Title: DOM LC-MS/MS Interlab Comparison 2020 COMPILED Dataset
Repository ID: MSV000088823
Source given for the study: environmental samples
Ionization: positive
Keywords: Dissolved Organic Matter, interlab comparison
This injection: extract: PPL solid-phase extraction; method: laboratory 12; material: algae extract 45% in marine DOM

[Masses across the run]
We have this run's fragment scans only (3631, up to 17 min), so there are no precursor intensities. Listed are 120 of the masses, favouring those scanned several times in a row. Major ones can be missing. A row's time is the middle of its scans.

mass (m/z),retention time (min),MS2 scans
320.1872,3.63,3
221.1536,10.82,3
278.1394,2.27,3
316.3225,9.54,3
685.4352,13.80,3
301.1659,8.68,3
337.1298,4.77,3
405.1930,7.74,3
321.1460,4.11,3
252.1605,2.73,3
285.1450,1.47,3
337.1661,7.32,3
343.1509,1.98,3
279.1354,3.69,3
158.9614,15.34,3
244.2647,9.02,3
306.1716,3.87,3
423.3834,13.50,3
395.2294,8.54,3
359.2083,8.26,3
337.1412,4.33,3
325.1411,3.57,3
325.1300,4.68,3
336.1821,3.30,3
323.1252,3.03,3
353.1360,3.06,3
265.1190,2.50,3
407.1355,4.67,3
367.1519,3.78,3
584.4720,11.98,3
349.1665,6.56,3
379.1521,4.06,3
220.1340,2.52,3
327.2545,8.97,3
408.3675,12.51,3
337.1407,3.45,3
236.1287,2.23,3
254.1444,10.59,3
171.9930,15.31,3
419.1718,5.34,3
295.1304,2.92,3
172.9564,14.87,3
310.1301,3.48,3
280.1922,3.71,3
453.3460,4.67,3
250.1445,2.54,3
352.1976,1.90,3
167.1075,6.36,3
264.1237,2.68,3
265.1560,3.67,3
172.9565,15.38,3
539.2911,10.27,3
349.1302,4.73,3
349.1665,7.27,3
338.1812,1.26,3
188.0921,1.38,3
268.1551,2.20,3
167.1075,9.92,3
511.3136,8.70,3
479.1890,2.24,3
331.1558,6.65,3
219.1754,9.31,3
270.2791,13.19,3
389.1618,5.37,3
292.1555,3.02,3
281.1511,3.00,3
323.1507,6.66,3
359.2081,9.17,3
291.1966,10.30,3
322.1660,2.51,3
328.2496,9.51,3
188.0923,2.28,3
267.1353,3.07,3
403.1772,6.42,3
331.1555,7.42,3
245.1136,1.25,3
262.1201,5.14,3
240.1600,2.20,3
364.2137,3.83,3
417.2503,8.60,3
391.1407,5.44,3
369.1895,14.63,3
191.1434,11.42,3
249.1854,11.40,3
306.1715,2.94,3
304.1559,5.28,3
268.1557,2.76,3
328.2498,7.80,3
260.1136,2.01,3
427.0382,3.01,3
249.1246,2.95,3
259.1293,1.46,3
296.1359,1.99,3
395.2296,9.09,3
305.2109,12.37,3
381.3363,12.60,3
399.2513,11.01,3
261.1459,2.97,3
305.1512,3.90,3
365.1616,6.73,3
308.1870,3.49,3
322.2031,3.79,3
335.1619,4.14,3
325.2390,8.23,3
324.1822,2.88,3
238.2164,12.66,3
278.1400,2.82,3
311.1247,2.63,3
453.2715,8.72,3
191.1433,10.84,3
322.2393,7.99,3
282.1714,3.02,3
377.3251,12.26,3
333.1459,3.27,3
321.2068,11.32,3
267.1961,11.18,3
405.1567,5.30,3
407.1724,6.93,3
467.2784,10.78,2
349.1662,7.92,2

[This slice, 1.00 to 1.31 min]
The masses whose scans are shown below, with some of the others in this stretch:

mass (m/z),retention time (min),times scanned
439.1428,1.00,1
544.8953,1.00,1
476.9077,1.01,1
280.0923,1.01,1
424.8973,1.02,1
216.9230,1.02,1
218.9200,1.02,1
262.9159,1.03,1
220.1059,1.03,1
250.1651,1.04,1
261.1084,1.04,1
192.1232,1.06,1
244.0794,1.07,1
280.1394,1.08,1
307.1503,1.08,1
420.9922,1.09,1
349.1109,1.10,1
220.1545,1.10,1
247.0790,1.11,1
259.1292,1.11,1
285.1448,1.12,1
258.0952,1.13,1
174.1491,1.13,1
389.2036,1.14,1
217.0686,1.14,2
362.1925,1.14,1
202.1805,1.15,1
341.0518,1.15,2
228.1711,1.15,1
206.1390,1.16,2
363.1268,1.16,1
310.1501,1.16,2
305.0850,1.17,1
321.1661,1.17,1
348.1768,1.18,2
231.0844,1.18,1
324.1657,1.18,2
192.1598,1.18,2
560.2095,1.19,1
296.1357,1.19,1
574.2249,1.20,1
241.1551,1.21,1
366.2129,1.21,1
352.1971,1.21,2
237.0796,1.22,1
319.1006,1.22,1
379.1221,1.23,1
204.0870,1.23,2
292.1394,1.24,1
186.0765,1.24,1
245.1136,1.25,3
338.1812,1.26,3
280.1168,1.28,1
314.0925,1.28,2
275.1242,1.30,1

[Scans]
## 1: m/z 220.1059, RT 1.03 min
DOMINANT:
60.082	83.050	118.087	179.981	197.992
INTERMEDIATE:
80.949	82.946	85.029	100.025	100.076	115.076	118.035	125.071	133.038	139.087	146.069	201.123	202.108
Small ions: 118.087 C5H12NO2+, 85.029 C4H5O2+, 83.050 C5H7O+, 60.082 C3H10N+. Commonly read as 85.029 (the acylcarnitine marker), though other structures fit.

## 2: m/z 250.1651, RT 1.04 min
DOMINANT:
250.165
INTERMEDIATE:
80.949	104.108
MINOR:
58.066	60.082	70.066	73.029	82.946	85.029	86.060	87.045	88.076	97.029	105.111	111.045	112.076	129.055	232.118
Ion formula probably C11H24NO5+. Estimated probability 0.55.
Candidates for C11H24NO5 [M]+, with the chance of each:
- CC1OC(OCC[N+](C)(C)C)C(O)C(O)C1O (in silico), p=0.13
- something else, p=0.87
Peak formulas, by exact mass:
- 58.066 = C3H8N+ (C8H16O5 lost)
- 60.082 = C3H10N+ (C8H14O5 lost)
- 73.029 = C3H5O2+ (C8H19NO3 lost)
- 87.045 = C4H7O2+ (C7H17NO3 lost)
- 104.108 = C5H14NO+ (C6H10O4 lost)
- 250.165 = precursor

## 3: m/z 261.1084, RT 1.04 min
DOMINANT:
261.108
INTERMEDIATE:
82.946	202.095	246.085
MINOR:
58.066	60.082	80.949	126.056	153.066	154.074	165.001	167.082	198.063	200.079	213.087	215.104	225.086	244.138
C10H17N2O6+; most likely C10H16N2O6 as [M+H]+. No structure assigned. Estimated probability 0.98. Class: Carboxylic acids and derivatives.
Candidates for C10H16N2O6 [M+H]+, with the chance of each:
- COC1=C(N)CC(O)(CO)C(O)C1=NCC(=O)O (in silico), p=0.09
- COC1=C(N)C(O)C(O)(CO)CC1=NCC(=O)O (in silico), p=0.04
- something else, p=0.87
Peak formulas, by exact mass:
- 58.066 = C3H8N+
- 60.082 = C3H10N+
- 126.056 = C6H8NO2+ (C4H9NO4 lost)
- 153.066 = C7H9N2O2+ (C3H8O4 lost)
- 167.082 = C8H11N2O2+ (C2H6O4 lost)
- 215.104 = C9H15N2O4+ (CH2O2 lost)
- 246.085 = C9H14N2O6+•
- 261.108 = precursor

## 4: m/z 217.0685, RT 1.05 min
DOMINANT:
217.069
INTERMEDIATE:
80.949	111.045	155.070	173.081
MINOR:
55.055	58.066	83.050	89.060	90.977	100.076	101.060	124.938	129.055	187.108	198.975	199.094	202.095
Ion formula probably C7H14NaO6+. This scan alone may not settle the call.

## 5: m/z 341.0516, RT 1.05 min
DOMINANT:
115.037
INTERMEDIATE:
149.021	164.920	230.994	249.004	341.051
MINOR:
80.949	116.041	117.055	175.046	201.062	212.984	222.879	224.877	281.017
[M+Na]+ of C9H18O10S; a weak lead is O=S(=O)(O)CC1OC(OCC(O)CO)C(O)C(O)C1O or something close to it. Estimated probability 0.59. Class: Glycerolipids.
Peak formulas, by exact mass:
- 115.037 = C3H8NaO3+
- 117.055 = C5H9O3+
- 249.004 = C6H10NaO7S+ (C3H8O3 lost)
- 341.051 = precursor

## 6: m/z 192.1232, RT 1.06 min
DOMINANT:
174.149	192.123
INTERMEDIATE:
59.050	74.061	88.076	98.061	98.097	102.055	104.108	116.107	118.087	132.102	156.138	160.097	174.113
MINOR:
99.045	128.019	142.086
C8H18NO4+; most likely C8H17NO4 as [M+H]+. No structure assigned. Estimated probability 0.94.
Peak formulas, by exact mass:
- 59.050 = C3H7O+ (C5H11NO3 lost)
- 74.061 = C3H8NO+ (C5H10O3 lost)
- 88.076 = C4H10NO+ (C4H8O3 lost)
- 98.061 = C5H8NO+
- 98.097 = C6H12N+ (C2H6O4 lost)
- 99.045 = C5H7O2+
- 102.055 = C4H8NO2+ (C4H10O2 lost)
- 104.108 = C5H14NO+ (C3H4O3 lost)
- 116.107 = C6H14NO+ (C2H4O3 lost)
- 118.087 = C5H12NO2+ (C3H6O2 lost)
- 132.102 = C6H14NO2+ (C2H4O2 lost)
- 142.086 = C7H12NO2+
- 160.097 = C7H14NO3+ (CH4O lost)
- 174.113 = C8H16NO3+ (H2O lost)
- 192.123 = precursor

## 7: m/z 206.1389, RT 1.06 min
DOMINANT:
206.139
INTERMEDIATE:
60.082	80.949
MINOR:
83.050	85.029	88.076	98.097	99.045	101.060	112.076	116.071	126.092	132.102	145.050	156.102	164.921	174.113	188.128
The ion is C9H20NO4+. Estimated probability 1.00.
Candidates for C9H19NO4 [M+H]+, with the chance of each:
- 4-(dimethylamino)-2-methoxy-6-methyloxane-3,5-diol, COC1OC(C)C(O)C(N(C)C)C1O, p=0.04
- 5-(dimethylamino)-2-methoxy-6-methyloxane-3,4-diol, COC1OC(C)C(N(C)C)C(O)C1O, p=0.04
- COC1C(O)OC(C)C(O)C1N(C)C (in silico), p=0.03
- something else, p=0.89
Peak formulas, by exact mass:
- 60.082 = C3H10N+ (C6H10O4 lost)
- 83.050 = C5H7O+
- 85.029 = C4H5O2+
- 88.076 = C4H10NO+ (C5H10O3 lost)
- 98.097 = C6H12N+ (C3H8O4 lost)
- 99.045 = C5H7O2+
- 101.060 = C5H9O2+ (C4H11NO2 lost)
- 112.076 = C6H10NO+
- 116.071 = C5H10NO2+ (C4H10O2 lost)
- 126.092 = C7H12NO+
- 132.102 = C6H14NO2+ (C3H6O2 lost)
- 156.102 = C8H14NO2+
- 174.113 = C8H16NO3+ (CH4O lost)
- 188.128 = C9H18NO3+ (H2O lost)
- 206.139 = precursor

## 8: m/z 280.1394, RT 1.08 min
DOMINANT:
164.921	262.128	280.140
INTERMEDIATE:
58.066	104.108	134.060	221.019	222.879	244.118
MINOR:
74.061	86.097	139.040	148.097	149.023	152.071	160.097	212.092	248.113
Precursor loses H2O to 262.128, 2 H2O to 244.118, C6H8O6 to 104.108. Small ions: 104.108 C5H14NO+, 86.097 C5H12N+, 74.061 C3H8NO+, 58.066 C3H8N+. Commonly read as 104.108 (choline), though other structures fit.

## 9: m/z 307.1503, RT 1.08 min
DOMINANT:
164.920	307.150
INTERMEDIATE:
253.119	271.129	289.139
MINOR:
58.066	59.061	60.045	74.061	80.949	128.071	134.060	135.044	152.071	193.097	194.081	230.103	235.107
C12H23N2O7+; most likely C12H22N2O7 as [M+H]+. No structure assigned. Estimated probability 0.96.
Peak formulas, by exact mass:
- 58.066 = C3H8N+
- 59.061 = C2H7N2+
- 60.045 = C2H6NO+
- 74.061 = C3H8NO+
- 128.071 = C6H10NO2+ (C6H13NO5 lost)
- 135.044 = C8H7O2+
- 152.071 = C8H10NO2+
- 193.097 = C10H13N2O2+
- 194.081 = C10H12NO3+
- 230.103 = C10H16NO5+ (C2H7NO2 lost)
- 253.119 = C12H17N2O4+ (3 H2O lost)
- 271.129 = C12H19N2O5+ (2 H2O lost)
- 289.139 = C12H21N2O6+ (H2O lost)
- 307.150 = precursor

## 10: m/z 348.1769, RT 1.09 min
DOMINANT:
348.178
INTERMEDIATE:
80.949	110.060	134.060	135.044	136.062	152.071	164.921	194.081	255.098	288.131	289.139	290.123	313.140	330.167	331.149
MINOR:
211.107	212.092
Ion formula probably C14H26N3O7+. This scan alone may not settle the call. Estimated probability 0.66.
Peak formulas, by exact mass:
- 110.060 = C6H8NO+
- 134.060 = C8H8NO+
- 135.044 = C8H7O2+
- 136.062 = C4H10NO4+
- 152.071 = C8H10NO2+ (C6H16N2O5 lost)
- 212.092 = C10H14NO4+ (C4H12N2O3 lost)
- 255.098 = C11H15N2O5+
- 313.140 = C14H21N2O6+ (H2O + NH3 lost)
- 330.167 = C14H24N3O6+ (H2O lost)
- 348.178 = precursor

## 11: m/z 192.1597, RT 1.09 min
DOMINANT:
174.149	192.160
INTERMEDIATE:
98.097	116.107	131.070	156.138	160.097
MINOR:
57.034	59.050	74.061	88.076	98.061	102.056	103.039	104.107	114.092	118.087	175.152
Tentative: Triisopropanolamine (C9H21NO3, [M+H]+), CC(O)CN(CC(C)O)CC(C)O, or a close isomer.
Peak formulas, by exact mass:
- 59.050 = C3H7O+ (C6H15NO2 lost)
- 98.097 = C6H12N+
- 114.092 = C6H12NO+
- 116.107 = C6H14NO+ (C3H8O2 lost)
- 156.138 = C9H18NO+ (2 H2O lost)
- 174.149 = C9H20NO2+ (H2O lost)
- 192.160 = precursor

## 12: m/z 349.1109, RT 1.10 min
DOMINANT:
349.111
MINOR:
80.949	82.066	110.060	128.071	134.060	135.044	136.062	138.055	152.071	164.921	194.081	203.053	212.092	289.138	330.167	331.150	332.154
Precursor loses C6H10O4 to 203.053. Small ions: 82.066 C5H8N+.

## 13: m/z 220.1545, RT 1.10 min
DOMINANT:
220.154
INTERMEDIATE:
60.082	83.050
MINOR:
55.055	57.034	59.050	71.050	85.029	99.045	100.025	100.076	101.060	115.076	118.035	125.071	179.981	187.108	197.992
Ion formula probably C10H22NO4+. Estimated probability 0.89.
Peak formulas, by exact mass:
- 55.055 = C4H7+ (C6H15NO4 lost)
- 57.034 = C3H5O+ (C7H17NO3 lost)
- 59.050 = C3H7O+ (C7H15NO3 lost)
- 60.082 = C3H10N+ (C7H12O4 lost)
- 71.050 = C4H7O+ (C6H15NO3 lost)
- 83.050 = C5H7O+
- 85.029 = C4H5O2+
- 99.045 = C5H7O2+
- 100.076 = C5H10NO+ (C5H12O3 lost)
- 101.060 = C5H9O2+ (C5H13NO2 lost)
- 115.076 = C6H11O2+ (C4H11NO2 lost)
- 220.154 = precursor

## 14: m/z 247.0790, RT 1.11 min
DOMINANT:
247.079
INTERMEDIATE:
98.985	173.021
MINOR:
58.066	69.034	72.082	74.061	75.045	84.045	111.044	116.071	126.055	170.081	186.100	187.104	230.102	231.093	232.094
Small ions: 116.071 C5H10NO2+, 84.045 C4H6NO+, 75.045 C3H7O2+, 74.061 C3H8NO+, 72.082 C4H10N+, 69.034 C4H5O+, 58.066 C3H8N+.

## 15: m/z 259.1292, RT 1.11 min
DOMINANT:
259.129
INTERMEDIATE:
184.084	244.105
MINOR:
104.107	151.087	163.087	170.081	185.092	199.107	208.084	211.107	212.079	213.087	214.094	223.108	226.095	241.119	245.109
C11H19N2O5+; most likely C11H18N2O5 as [M+H]+. No structure assigned. Estimated probability 1.00.
Candidates for C11H18N2O5 [M+H]+, with the chance of each:
- aplysiapalythine C, CN=C1CC(O)(CO)CC(NCC(=O)O)=C1OC, p=0.29
- COC1=C(NC=C(O)CO)CC(O)(CO)CC1=N (in silico), p=0.06
- something else, p=0.65
Peak formulas, by exact mass:
- 151.087 = C8H11N2O+ (C3H8O4 lost)
- 184.084 = C8H12N2O3+•
- 185.092 = C8H13N2O3+ (C3H6O2 lost)
- 212.079 = C9H12N2O4+•
- 223.108 = C11H15N2O3+ (2 H2O lost)
- 241.119 = C11H17N2O4+ (H2O lost)
- 244.105 = C10H16N2O5+•
- 259.129 = precursor

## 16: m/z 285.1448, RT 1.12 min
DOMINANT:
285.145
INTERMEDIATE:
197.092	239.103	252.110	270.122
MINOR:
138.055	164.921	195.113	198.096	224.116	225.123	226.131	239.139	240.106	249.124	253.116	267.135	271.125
[M+H]+ of C13H20N2O5, probably Palythene, CC=CNC1=C(OC)C(=NCC(=O)O)CC(O)(CO)C1. Estimated probability 0.75. Class: Carboxylic acids and derivatives.
Candidates for C13H20N2O5 [M+H]+, with the chance of each:
- Palythene, CC=CNC1=C(OC)C(=NCC(=O)O)CC(O)(CO)C1, p=0.75
- something else, p=0.25
Peak formulas, by exact mass:
- 138.055 = C7H8NO2+ (C6H13NO3 lost)
- 195.113 = C10H15N2O2+ (C3H6O3 lost)
- 197.092 = C9H13N2O3+ (C4H8O2 lost)
- 224.116 = C11H16N2O3+•
- 225.123 = C11H17N2O3+ (piece *N=C1CC(O)(CO)CC(NC=CC)=C1OC)
- 226.131 = C11H18N2O3+•
- 239.103 = C11H15N2O4+ (C2H6O lost)
- 239.139 = C12H19N2O3+ (CH2O2 lost)
- 249.124 = C13H17N2O3+ (2 H2O lost)
- 252.110 = C12H16N2O4+•
- 267.135 = C13H19N2O4+ (H2O lost)
- 270.122 = C12H18N2O5+•
- 285.145 = precursor

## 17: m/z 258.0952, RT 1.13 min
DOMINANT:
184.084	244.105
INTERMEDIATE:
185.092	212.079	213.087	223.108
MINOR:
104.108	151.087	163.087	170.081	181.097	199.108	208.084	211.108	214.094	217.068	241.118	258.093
The ion is C9H17NNaO6+. Another ion of the same compound would help confirm this. Much of the strong signal is not assigned to this ion.

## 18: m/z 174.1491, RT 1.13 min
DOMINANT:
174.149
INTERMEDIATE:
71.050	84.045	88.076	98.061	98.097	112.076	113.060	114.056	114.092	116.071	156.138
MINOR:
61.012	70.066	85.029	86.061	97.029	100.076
Appears at about the same time as scan 11, and together they fit one molecule, C9H21NO3, as [M+H]+ there and [M+H-H2O]+ here. So this ion is probably C9H20NO2+.
Peak formulas, by exact mass:
- 70.066 = C4H8N+ (C5H12O2 lost)
- 71.050 = C4H7O+ (C5H13NO lost)
- 84.045 = C4H6NO+
- 85.029 = C4H5O2+
- 86.061 = C4H8NO+ (C5H12O lost)
- 88.076 = C4H10NO+ (C5H10O lost)
- 98.097 = C6H12N+ (C3H8O2 lost)
- 100.076 = C5H10NO+ (C4H10O lost)
- 112.076 = C6H10NO+
- 114.092 = C6H12NO+ (C3H8O lost)
- 116.071 = C5H10NO2+ (C4H10 lost)
- 156.138 = C9H18NO+ (H2O lost)
- 174.149 = precursor

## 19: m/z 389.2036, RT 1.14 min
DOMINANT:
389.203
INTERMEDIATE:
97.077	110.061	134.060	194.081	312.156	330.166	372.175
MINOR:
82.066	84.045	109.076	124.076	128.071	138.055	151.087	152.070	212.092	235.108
Small ions: 109.076 C6H9N2+, 97.077 C5H9N2+, 84.045 C4H6NO+, 82.066 C5H8N+. Commonly read as 84.045 (glutamate or glutamine fragment), though other structures fit.

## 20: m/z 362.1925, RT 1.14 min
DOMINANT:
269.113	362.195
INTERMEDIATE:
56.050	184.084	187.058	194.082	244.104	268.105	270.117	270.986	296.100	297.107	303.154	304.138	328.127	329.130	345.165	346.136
Reads as calcium adduct ion (CaC15H34N2O3S+). Estimated probability 0.67.

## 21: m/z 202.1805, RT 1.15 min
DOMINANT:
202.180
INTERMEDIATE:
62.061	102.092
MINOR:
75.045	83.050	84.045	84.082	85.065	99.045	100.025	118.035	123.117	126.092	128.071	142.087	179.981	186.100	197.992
[M+H]+ of C11H23NO2; a weak lead is 4-Hydroxy-1-(2-hydroxyethyl)-2,2,6,6-tetramethylpiperidine, CC1(C)CC(O)CC(C)(C)N1CCO or something close to it. This scan alone may not settle the call. Estimated probability 0.57.
Candidates for C11H23NO2 [M+H]+, with the chance of each:
- 4-Hydroxy-1-(2-hydroxyethyl)-2,2,6,6-tetramethylpiperidine, CC1(C)CC(O)CC(C)(C)N1CCO, p=0.39
- something else, p=0.61
Peak formulas, by exact mass:
- 62.061 = C2H8NO+ (C9H16O lost)
- 75.045 = C3H7O2+ (C8H17N lost)
- 83.050 = C5H7O+
- 84.045 = C4H6NO+
- 84.082 = C5H10N+ (C6H14O2 lost)
- 85.065 = C5H9O+ (C6H15NO lost)
- 99.045 = C5H7O2+
- 102.092 = C5H12NO+ (C6H12O lost)
- 123.117 = C9H15+
- 202.180 = precursor

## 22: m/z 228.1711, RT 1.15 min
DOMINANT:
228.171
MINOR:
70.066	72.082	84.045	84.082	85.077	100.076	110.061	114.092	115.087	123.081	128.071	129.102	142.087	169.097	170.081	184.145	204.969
Ion formula probably C11H22N3O2+. The call may need more than this one scan. Estimated probability 0.71.
Peak formulas, by exact mass:
- 70.066 = C4H8N+ (C7H14N2O2 lost)
- 72.082 = C4H10N+ (C7H12N2O2 lost)
- 84.045 = C4H6NO+ (C7H16N2O lost)
- 84.082 = C5H10N+ (C6H12N2O2 lost)
- 85.077 = C4H9N2+ (C7H13NO2 lost)
- 100.076 = C5H10NO+ (C6H12N2O lost)
- 110.061 = C6H8NO+ (C5H14N2O lost)
- 114.092 = C6H12NO+ (C5H10N2O lost)
- 115.087 = C5H11N2O+ (C6H11NO lost)
- 128.071 = C6H10NO2+ (C5H12N2 lost)
- 129.102 = C6H13N2O+ (C5H9NO lost)
- 142.087 = C7H12NO2+ (C4H10N2 lost)
- 169.097 = C8H13N2O2+ (C3H9N lost)
- 184.145 = C9H18N3O+ (C2H4O lost)
- 228.171 = precursor

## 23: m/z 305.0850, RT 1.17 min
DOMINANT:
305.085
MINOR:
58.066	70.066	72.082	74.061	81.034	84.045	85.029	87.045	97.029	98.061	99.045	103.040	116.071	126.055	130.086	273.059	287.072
Precursor loses CH4O to 273.059. Small ions: 116.071 C5H10NO2+, 103.040 C4H7O3+, 87.045 C4H7O2+, 85.029 C4H5O2+, 84.045 C4H6NO+, 81.034 C5H5O+, 74.061 C3H8NO+, 72.082 C4H10N+, 70.066 C4H8N+, 58.066 C3H8N+. Commonly read as 84.045 (glutamate or glutamine fragment), 70.066 (proline immonium), though other structures fit.

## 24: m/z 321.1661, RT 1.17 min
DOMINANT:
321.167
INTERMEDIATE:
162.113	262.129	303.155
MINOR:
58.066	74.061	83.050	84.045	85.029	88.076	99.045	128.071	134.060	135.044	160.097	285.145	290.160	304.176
C13H25N2O7+; most likely C13H24N2O7 as [M+H]+. No structure assigned. Estimated probability 0.84.
Peak formulas, by exact mass:
- 58.066 = C3H8N+
- 74.061 = C3H8NO+
- 83.050 = C5H7O+
- 84.045 = C4H6NO+
- 85.029 = C4H5O2+
- 88.076 = C4H10NO+
- 99.045 = C5H7O2+
- 128.071 = C6H10NO2+ (C7H15NO5 lost)
- 134.060 = C8H8NO+
- 135.044 = C8H7O2+
- 160.097 = C7H14NO3+ (C6H11NO4 lost)
- 162.113 = C7H16NO3+ (C6H9NO4 lost)
- 262.129 = C11H20NO6+ (C2H5NO lost)
- 285.145 = C13H21N2O5+ (2 H2O lost)
- 321.167 = precursor

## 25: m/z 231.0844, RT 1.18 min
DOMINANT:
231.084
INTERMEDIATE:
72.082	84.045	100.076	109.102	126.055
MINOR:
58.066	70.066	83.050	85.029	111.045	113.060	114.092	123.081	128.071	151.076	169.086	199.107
Small ions: 84.045 C4H6NO+, 72.082 C4H10N+, 70.066 C4H8N+, 58.066 C3H8N+. Commonly read as 84.045 (glutamate or glutamine fragment), 70.066 (proline immonium), though other structures fit.

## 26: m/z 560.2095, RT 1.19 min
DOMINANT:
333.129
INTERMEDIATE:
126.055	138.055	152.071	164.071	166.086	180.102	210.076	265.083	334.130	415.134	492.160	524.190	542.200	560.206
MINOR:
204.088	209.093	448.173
Precursor loses H2O to 542.200, 2 H2O to 524.190.

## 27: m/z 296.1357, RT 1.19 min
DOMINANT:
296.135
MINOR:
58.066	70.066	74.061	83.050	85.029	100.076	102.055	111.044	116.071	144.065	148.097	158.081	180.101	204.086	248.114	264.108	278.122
C11H22NO8+; most likely C11H21NO8 as [M+H]+. No structure assigned. This scan alone may not settle the call. Estimated probability 0.77.
Peak formulas, by exact mass:
- 58.066 = C3H8N+
- 70.066 = C4H8N+
- 74.061 = C3H8NO+
- 83.050 = C5H7O+
- 85.029 = C4H5O2+
- 100.076 = C5H10NO+ (C6H12O7 lost)
- 102.055 = C4H8NO2+ (C7H14O6 lost)
- 111.044 = C6H7O2+
- 116.071 = C5H10NO2+ (C6H12O6 lost)
- 248.114 = C10H18NO6+ (CH4O2 lost)
- 264.108 = C10H18NO7+ (CH4O lost)
- 296.135 = precursor

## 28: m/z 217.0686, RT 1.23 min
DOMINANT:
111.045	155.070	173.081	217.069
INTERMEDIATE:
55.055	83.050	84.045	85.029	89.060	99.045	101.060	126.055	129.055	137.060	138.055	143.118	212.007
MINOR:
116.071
Ion formula probably C7H14NaO6+. The call may need more than this one scan.

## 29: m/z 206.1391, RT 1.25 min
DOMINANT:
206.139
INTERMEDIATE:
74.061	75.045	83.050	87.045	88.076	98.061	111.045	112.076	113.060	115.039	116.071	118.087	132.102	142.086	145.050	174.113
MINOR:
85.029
C9H20NO4+; most likely C9H19NO4 as [M+H]+. No structure assigned. Estimated probability 0.80.
Peak formulas, by exact mass:
- 74.061 = C3H8NO+ (C6H12O3 lost)
- 75.045 = C3H7O2+ (C6H13NO2 lost)
- 83.050 = C5H7O+
- 85.029 = C4H5O2+
- 87.045 = C4H7O2+ (C5H13NO2 lost)
- 88.076 = C4H10NO+ (C5H10O3 lost)
- 98.061 = C5H8NO+
- 111.045 = C6H7O2+
- 112.076 = C6H10NO+
- 113.060 = C6H9O2+
- 116.071 = C5H10NO2+ (C4H10O2 lost)
- 118.087 = C5H12NO2+ (C4H8O2 lost)
- 132.102 = C6H14NO2+ (C3H6O2 lost)
- 142.086 = C7H12NO2+
- 174.113 = C8H16NO3+ (CH4O lost)
- 206.139 = precursor

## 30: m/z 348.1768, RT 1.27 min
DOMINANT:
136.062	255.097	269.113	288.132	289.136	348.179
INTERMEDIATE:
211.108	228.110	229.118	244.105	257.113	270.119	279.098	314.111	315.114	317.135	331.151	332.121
C14H26N3O7+; most likely C14H22N2O7 as [M+NH4]+. No structure assigned.

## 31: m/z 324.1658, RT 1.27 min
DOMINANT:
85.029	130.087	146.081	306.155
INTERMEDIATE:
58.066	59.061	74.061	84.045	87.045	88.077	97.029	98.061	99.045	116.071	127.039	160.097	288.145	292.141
C13H26NO8+; most likely C13H25NO8 as [M+H]+. No structure assigned. Estimated probability 0.97. Class: Organooxygen compounds.
Peak formulas, by exact mass:
- 58.066 = C3H8N+
- 74.061 = C3H8NO+
- 84.045 = C4H6NO+
- 85.029 = C4H5O2+
- 87.045 = C4H7O2+
- 88.077 = C4H10NO+
- 97.029 = C5H5O2+
- 98.061 = C5H8NO+
- 99.045 = C5H7O2+
- 116.071 = C5H10NO2+
- 127.039 = C6H7O3+
- 130.087 = C6H12NO2+ (C7H14O6 lost)
- 146.081 = C6H12NO3+ (C7H14O5 lost)
- 160.097 = C7H14NO3+ (C6H12O5 lost)
- 288.145 = C13H22NO6+ (2 H2O lost)
- 292.141 = C12H22NO7+ (CH4O lost)
- 306.155 = C13H24NO7+ (H2O lost)

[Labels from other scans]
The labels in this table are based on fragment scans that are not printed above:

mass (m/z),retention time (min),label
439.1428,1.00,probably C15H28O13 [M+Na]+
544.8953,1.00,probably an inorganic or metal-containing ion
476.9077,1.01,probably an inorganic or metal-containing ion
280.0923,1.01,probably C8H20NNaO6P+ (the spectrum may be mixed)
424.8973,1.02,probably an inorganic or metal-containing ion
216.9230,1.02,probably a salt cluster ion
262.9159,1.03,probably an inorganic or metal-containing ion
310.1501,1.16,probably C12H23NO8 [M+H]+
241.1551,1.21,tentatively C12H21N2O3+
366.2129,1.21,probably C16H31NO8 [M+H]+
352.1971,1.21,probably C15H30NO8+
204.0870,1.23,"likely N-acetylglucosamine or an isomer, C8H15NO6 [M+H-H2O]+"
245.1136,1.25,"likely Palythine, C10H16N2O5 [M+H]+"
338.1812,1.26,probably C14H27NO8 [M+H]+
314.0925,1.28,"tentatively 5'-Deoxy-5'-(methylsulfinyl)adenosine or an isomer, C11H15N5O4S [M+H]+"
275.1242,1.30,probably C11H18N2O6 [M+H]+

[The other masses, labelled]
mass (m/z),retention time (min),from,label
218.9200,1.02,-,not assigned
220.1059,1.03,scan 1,not assigned
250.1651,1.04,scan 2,tentatively C11H24NO5+
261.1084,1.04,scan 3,probably C10H16N2O6 [M+H]+
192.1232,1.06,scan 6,probably C8H17NO4 [M+H]+
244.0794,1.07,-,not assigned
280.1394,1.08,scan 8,not assigned
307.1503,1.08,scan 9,probably C12H22N2O7 [M+H]+
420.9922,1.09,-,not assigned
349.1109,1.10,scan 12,not assigned
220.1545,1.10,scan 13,tentatively C10H22NO4+
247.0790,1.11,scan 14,not assigned
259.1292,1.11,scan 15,probably C11H18N2O5 [M+H]+
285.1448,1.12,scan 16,"likely Palythene, C13H20N2O5 [M+H]+"
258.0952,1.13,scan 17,probably C9H17NNaO6+ (the spectrum may be mixed)
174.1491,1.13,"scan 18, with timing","probably [M+H-H2O]+ of the molecule that gives 192.1598 (tentatively Triisopropanolamine or an isomer), usually a lab contaminant"
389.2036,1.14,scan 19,not assigned
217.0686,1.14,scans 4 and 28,tentatively C7H14NaO6+
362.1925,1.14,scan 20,probably a calcium adduct ion
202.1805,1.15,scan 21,"tentatively 4-Hydroxy-1-(2-hydroxyethyl)-2,2,6,6-tetramethylpiperidine or an isomer, C11H23NO2 [M+H]+, usually a lab contaminant"
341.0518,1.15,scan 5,"tentatively O=S(=O)(O)CC1OC(OCC(O)CO)C(O)C(O)C1O or an isomer, C9H18O10S [M+Na]+"
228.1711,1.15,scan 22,tentatively C11H22N3O2+
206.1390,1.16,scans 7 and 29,probably C9H19NO4 [M+H]+
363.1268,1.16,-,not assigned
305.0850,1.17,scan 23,not assigned
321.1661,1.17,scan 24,probably C13H24N2O7 [M+H]+
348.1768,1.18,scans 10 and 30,probably C14H22N2O7 [M+NH4]+
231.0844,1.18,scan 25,not assigned
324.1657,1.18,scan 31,probably C13H25NO8 [M+H]+
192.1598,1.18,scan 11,"tentatively Triisopropanolamine or an isomer, C9H21NO3 [M+H]+, usually a lab contaminant"
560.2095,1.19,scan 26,not assigned
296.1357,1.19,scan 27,probably C11H21NO8 [M+H]+
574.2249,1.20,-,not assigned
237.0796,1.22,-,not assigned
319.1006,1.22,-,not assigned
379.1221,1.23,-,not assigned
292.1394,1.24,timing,probably [M+H-H2O]+ of the molecule that gives 310.1501 (C12H23NO8)
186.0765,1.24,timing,probably [M+H-2H2O]+ of the molecule that gives 204.0870 (likely N-acetylglucosamine or an isomer)
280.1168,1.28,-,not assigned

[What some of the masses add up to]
- At 1.16 min, 2 masses probably come from one molecule, C12H23NO8: 310.1501 [M+H]+ and 292.1394 [M+H-H2O]+.
- At 1.18 min, 2 masses probably come from one molecule, tentatively Triisopropanolamine or an isomer (C9H21NO3), usually a lab contaminant: 192.1598 [M+H]+ and 174.1491 [M+H-H2O]+.
- At 1.23 min, 2 masses probably come from one molecule, likely N-acetylglucosamine or an isomer (C8H15NO6): 204.0870 [M+H-H2O]+ and 186.0765 [M+H-2H2O]+.